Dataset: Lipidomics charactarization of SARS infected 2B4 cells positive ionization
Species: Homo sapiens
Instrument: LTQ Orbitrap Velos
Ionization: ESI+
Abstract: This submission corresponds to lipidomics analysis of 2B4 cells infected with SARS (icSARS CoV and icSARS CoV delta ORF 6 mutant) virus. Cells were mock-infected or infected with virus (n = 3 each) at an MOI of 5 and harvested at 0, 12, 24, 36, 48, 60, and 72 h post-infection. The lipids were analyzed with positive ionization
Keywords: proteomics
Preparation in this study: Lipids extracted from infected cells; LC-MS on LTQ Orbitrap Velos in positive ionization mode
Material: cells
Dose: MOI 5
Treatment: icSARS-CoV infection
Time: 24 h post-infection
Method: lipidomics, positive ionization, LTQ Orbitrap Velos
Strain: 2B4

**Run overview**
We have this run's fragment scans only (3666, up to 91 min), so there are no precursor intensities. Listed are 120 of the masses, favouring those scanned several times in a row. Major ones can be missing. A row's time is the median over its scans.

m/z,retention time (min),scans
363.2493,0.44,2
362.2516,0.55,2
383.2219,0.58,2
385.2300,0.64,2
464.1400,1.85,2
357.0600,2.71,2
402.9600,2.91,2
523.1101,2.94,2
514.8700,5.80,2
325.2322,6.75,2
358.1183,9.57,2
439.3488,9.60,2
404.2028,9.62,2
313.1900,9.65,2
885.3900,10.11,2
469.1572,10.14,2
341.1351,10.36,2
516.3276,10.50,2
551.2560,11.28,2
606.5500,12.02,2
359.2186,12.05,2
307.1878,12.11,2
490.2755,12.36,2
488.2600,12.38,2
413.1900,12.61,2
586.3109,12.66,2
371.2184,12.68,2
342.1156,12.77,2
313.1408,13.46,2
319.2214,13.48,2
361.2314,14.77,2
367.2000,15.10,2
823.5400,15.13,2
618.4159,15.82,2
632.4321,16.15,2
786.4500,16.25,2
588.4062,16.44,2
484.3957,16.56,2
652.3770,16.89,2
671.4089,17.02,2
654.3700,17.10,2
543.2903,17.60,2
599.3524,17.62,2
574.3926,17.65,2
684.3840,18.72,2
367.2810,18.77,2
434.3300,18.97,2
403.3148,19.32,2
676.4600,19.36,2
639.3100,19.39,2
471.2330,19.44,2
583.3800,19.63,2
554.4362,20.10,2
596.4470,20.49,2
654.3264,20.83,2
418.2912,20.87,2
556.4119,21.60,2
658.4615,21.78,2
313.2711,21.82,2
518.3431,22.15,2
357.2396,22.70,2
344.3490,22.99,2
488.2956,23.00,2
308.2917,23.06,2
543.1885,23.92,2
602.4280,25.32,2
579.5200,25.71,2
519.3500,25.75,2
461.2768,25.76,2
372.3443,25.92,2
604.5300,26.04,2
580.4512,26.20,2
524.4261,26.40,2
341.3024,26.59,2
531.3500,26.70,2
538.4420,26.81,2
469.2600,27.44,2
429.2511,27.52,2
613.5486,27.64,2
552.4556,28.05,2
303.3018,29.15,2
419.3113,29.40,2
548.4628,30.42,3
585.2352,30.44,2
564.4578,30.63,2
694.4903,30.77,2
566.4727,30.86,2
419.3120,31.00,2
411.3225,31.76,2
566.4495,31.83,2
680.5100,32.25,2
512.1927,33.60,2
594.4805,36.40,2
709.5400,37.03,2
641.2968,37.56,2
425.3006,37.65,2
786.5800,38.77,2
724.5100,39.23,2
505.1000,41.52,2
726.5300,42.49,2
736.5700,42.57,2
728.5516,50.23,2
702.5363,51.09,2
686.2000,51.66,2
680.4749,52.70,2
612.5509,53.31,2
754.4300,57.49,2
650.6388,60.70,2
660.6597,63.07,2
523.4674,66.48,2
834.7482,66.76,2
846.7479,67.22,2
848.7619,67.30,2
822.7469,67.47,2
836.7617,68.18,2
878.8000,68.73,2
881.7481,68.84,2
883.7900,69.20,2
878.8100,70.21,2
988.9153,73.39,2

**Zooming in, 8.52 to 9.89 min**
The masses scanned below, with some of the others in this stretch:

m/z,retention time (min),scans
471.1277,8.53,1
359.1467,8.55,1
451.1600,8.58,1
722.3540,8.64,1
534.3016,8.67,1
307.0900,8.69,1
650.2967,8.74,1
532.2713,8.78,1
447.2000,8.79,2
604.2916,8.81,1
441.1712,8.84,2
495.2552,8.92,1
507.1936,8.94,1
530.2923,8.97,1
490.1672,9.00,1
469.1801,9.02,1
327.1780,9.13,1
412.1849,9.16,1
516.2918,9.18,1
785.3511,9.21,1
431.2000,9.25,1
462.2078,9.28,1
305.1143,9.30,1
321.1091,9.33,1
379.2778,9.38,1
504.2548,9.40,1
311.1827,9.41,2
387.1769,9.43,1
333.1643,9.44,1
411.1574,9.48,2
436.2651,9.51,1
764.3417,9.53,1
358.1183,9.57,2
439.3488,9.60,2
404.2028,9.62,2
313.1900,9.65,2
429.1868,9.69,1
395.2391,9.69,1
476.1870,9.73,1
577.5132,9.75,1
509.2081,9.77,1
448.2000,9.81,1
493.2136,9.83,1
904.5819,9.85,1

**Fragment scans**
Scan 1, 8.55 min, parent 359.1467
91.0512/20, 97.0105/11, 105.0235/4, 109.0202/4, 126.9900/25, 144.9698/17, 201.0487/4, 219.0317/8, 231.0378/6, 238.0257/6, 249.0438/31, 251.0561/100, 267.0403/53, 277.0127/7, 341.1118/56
Best ion formula, uncertain: C20H23O6+. A better scan would help confirm this. Much of the strong signal is not assigned to this ion.

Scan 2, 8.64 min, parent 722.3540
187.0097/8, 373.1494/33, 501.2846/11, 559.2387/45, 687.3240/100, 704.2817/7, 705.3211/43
Best ion formula, uncertain: C33H56NO16+. A better scan would help confirm this.

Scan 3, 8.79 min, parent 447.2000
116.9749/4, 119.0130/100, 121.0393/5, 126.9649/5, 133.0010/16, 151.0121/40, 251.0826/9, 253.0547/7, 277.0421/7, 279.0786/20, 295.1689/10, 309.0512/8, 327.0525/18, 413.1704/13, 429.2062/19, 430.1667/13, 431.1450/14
Composition C24H31O8+; not identified further. A better scan would help confirm this. Much of the strong signal is not assigned to this ion.

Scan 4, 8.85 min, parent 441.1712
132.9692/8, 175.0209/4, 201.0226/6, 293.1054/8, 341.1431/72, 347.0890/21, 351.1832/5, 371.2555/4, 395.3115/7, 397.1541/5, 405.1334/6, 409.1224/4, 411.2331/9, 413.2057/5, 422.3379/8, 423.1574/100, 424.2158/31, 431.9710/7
Best ion formula, uncertain: C21H29O10+. A better scan would help confirm this.

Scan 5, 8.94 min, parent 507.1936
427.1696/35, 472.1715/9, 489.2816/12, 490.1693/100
No annotation.

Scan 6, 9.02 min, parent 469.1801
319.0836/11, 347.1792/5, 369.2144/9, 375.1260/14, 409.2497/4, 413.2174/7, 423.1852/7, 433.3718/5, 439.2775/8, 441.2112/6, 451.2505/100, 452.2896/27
Best ion formula, uncertain: C24H30NaO8+. A better scan would help confirm this. Much of the strong signal is not assigned to this ion.

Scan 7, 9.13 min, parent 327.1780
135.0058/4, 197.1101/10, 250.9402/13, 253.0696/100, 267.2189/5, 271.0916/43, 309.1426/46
Best ion formula, uncertain: C17H27O6+. A better scan would help confirm this. Much of the strong signal is not assigned to this ion.

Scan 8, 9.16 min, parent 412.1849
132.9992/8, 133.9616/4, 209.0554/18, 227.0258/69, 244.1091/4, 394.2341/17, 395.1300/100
Composition C21H31ClNO5+; not identified further. A better scan would help confirm this. Much of the strong signal is not assigned to this ion.

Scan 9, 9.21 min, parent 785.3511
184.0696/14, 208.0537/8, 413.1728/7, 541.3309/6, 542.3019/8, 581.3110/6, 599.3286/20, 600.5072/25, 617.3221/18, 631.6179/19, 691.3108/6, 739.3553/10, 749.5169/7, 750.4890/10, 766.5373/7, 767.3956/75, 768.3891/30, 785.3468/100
Best ion formula, uncertain: C36H58NaO17+. A better scan would help confirm this.

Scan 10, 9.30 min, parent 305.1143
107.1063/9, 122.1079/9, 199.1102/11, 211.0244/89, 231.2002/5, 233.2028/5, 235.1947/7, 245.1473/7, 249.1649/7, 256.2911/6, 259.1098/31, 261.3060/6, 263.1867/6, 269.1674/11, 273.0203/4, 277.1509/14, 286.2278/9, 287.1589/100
Composition C20H17O3+; not identified further. A better scan would help confirm this. Much of the strong signal is not assigned to this ion.

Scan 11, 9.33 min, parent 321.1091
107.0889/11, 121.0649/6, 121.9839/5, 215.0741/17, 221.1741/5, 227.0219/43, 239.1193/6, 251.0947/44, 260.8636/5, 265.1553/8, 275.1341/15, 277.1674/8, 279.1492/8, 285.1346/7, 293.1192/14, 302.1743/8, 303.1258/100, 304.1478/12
Composition C20H17O4+; not identified further. A better scan would help confirm this. Much of the strong signal is not assigned to this ion.

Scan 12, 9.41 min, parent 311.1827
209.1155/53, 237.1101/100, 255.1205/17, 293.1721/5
Ion C17H27O5+, likely [M+H]+ of C17H26O5; structure open. Confidence 0.83.
Peak assignments:
- 293.1721 C17H25O4+ loss of H2O
- 255.1205 C13H19O5+ loss of C4H8
- 237.1101 C13H17O4+ loss of C4H10O
- 209.1155 C12H17O3+

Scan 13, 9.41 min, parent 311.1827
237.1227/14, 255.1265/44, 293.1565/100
Best ion formula, uncertain: C17H27O5+. Another ion of the same compound would help confirm this. Much of the strong signal is not assigned to this ion.

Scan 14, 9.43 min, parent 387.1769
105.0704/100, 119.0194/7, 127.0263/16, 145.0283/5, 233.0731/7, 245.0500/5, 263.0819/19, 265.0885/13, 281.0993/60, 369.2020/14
Best ion formula, uncertain: C22H27O6+. A better scan would help confirm this.

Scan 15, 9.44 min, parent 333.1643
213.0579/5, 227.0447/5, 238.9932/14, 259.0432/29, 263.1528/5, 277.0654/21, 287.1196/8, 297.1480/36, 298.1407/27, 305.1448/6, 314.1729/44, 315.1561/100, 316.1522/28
Comes out with scan 12, and together they fit one molecule, C17H26O5, as [M+H]+ there and [M+Na]+ here. That would make the ion C17H26NaO5+.

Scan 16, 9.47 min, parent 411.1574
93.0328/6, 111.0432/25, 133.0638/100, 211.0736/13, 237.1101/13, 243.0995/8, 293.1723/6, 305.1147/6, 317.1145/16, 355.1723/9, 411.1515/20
Formula candidates: C24H27O4S+ 0.16. Fragments with one fitting formula: 111.0432 C6H7O2+, 93.0328 C6H5O+.

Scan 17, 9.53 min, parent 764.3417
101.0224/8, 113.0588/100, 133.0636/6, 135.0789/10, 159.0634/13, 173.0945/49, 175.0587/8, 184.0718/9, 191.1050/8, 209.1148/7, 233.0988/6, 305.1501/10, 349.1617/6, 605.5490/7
Ion C38H54NO15+, likely [M+NH4]+ of C38H50O15; structure open. Confidence 0.73.
Peak assignments:
- 349.1617 C19H25O6+
- 305.1501 C21H21O2+
- 209.1148 C12H17O3+
- 191.1050 C12H15O2+
- 175.0587 C7H11O5+
- 173.0945 C12H13O+
- 159.0634 C7H11O4+
- 135.0789 C9H11O+
- 133.0636 C9H9O+
- 113.0588 C6H9O2+
- 101.0224 C4H5O3+

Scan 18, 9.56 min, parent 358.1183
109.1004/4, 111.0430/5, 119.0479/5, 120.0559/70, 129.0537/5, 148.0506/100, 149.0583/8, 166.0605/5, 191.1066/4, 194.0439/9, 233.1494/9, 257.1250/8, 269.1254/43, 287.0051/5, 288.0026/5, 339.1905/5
Formula candidates: C18H20N3O3S+ 0.13. Fragments with one fitting formula: 111.0430 C6H7O2+.

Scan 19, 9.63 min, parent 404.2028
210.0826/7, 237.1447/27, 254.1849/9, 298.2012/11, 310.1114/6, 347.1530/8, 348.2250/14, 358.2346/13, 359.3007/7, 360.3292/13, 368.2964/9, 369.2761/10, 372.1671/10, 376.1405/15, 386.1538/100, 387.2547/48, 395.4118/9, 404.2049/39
Best ion formula, uncertain: C22H30NO6+. A better scan would help confirm this. Much of the strong signal is not assigned to this ion.

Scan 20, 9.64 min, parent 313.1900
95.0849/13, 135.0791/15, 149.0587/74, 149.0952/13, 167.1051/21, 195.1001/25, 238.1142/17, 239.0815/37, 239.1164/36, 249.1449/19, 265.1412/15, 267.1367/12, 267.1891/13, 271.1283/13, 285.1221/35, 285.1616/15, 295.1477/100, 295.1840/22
Fragments with one fitting formula: 149.0952 C10H13O+, 95.0849 C7H11+.

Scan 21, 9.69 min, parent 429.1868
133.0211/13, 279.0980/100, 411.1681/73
Best ion formula, uncertain: C24H29O7+. A better scan would help confirm this. Much of the strong signal is not assigned to this ion.

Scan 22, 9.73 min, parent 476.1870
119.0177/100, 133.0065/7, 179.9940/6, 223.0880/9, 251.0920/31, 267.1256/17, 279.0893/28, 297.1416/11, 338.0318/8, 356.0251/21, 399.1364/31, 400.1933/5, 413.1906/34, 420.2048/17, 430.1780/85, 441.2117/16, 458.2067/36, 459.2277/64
Best ion formula, uncertain: C24H30NO9+. Another ion of the same compound would help confirm this. Much of the strong signal is not assigned to this ion.

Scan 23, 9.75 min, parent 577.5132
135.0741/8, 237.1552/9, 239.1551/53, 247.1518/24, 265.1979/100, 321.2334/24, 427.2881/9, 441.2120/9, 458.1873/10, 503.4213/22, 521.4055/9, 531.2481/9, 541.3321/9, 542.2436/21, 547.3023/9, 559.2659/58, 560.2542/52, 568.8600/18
Best ion formula, uncertain: C37H69O4+. A better scan would help confirm this.

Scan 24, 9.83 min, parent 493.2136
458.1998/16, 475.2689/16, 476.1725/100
Best ion formula, uncertain: C24H33N2O9+. A better scan would help confirm this. Much of the strong signal is not assigned to this ion.

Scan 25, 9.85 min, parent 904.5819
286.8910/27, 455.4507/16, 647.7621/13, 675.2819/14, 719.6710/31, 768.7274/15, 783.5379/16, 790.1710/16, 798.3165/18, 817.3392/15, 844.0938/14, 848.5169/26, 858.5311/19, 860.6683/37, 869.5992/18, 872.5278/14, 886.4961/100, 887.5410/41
Best ion formula, uncertain: C47H87NO13P+. Another ion of the same compound would help confirm this. Much of the strong signal is not assigned to this ion.

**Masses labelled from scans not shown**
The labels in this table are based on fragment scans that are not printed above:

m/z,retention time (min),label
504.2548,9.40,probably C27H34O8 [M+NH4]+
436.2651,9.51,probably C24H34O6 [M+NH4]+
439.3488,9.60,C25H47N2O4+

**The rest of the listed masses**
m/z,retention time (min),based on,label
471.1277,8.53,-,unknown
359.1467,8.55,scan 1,tentatively C20H23O6+ (the spectrum may be mixed)
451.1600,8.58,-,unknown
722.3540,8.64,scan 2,tentatively C33H56NO16+
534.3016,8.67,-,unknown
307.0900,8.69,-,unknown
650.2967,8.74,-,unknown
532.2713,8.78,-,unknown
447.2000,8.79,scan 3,probably C24H31O8+ (the spectrum may be mixed)
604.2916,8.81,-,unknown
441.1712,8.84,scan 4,tentatively C21H29O10+
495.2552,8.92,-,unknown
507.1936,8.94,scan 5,unknown
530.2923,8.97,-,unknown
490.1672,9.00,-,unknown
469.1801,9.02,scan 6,tentatively C24H30NaO8+ (the spectrum may be mixed)
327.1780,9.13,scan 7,tentatively C17H27O6+ (the spectrum may be mixed)
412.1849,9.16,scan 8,probably C21H31ClNO5+ (the spectrum may be mixed)
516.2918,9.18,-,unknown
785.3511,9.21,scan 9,tentatively C36H58NaO17+
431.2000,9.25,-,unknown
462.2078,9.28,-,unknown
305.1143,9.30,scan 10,probably C20H17O3+ (the spectrum may be mixed)
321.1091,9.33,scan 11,probably C20H17O4+ (the spectrum may be mixed)
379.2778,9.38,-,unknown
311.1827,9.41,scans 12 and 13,probably C17H26O5 [M+H]+
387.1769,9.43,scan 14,tentatively C22H27O6+
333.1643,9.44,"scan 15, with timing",probably [M+Na]+ of the molecule that gives 311.1827 (C17H26O5)
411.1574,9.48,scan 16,unknown
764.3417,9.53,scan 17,probably C38H50O15 [M+NH4]+
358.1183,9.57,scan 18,unknown
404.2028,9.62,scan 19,tentatively C22H30NO6+ (the spectrum may be mixed)
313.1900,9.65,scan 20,unknown
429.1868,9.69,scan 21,tentatively C24H29O7+ (the spectrum may be mixed)
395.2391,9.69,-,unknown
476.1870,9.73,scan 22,tentatively C24H30NO9+ (the spectrum may be mixed)
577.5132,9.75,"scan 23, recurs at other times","tentatively C37H69O4+ (perhaps background, or a peak's tail)"
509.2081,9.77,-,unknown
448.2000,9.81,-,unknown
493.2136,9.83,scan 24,tentatively C24H33N2O9+ (the spectrum may be mixed)
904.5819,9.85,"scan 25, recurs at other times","tentatively C47H87NO13P+ (the spectrum may be mixed) (perhaps background, or a peak's tail)"

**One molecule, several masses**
- At 9.41 min, 2 masses probably come from one molecule, C17H26O5: 311.1827 [M+H]+ and 333.1643 [M+Na]+.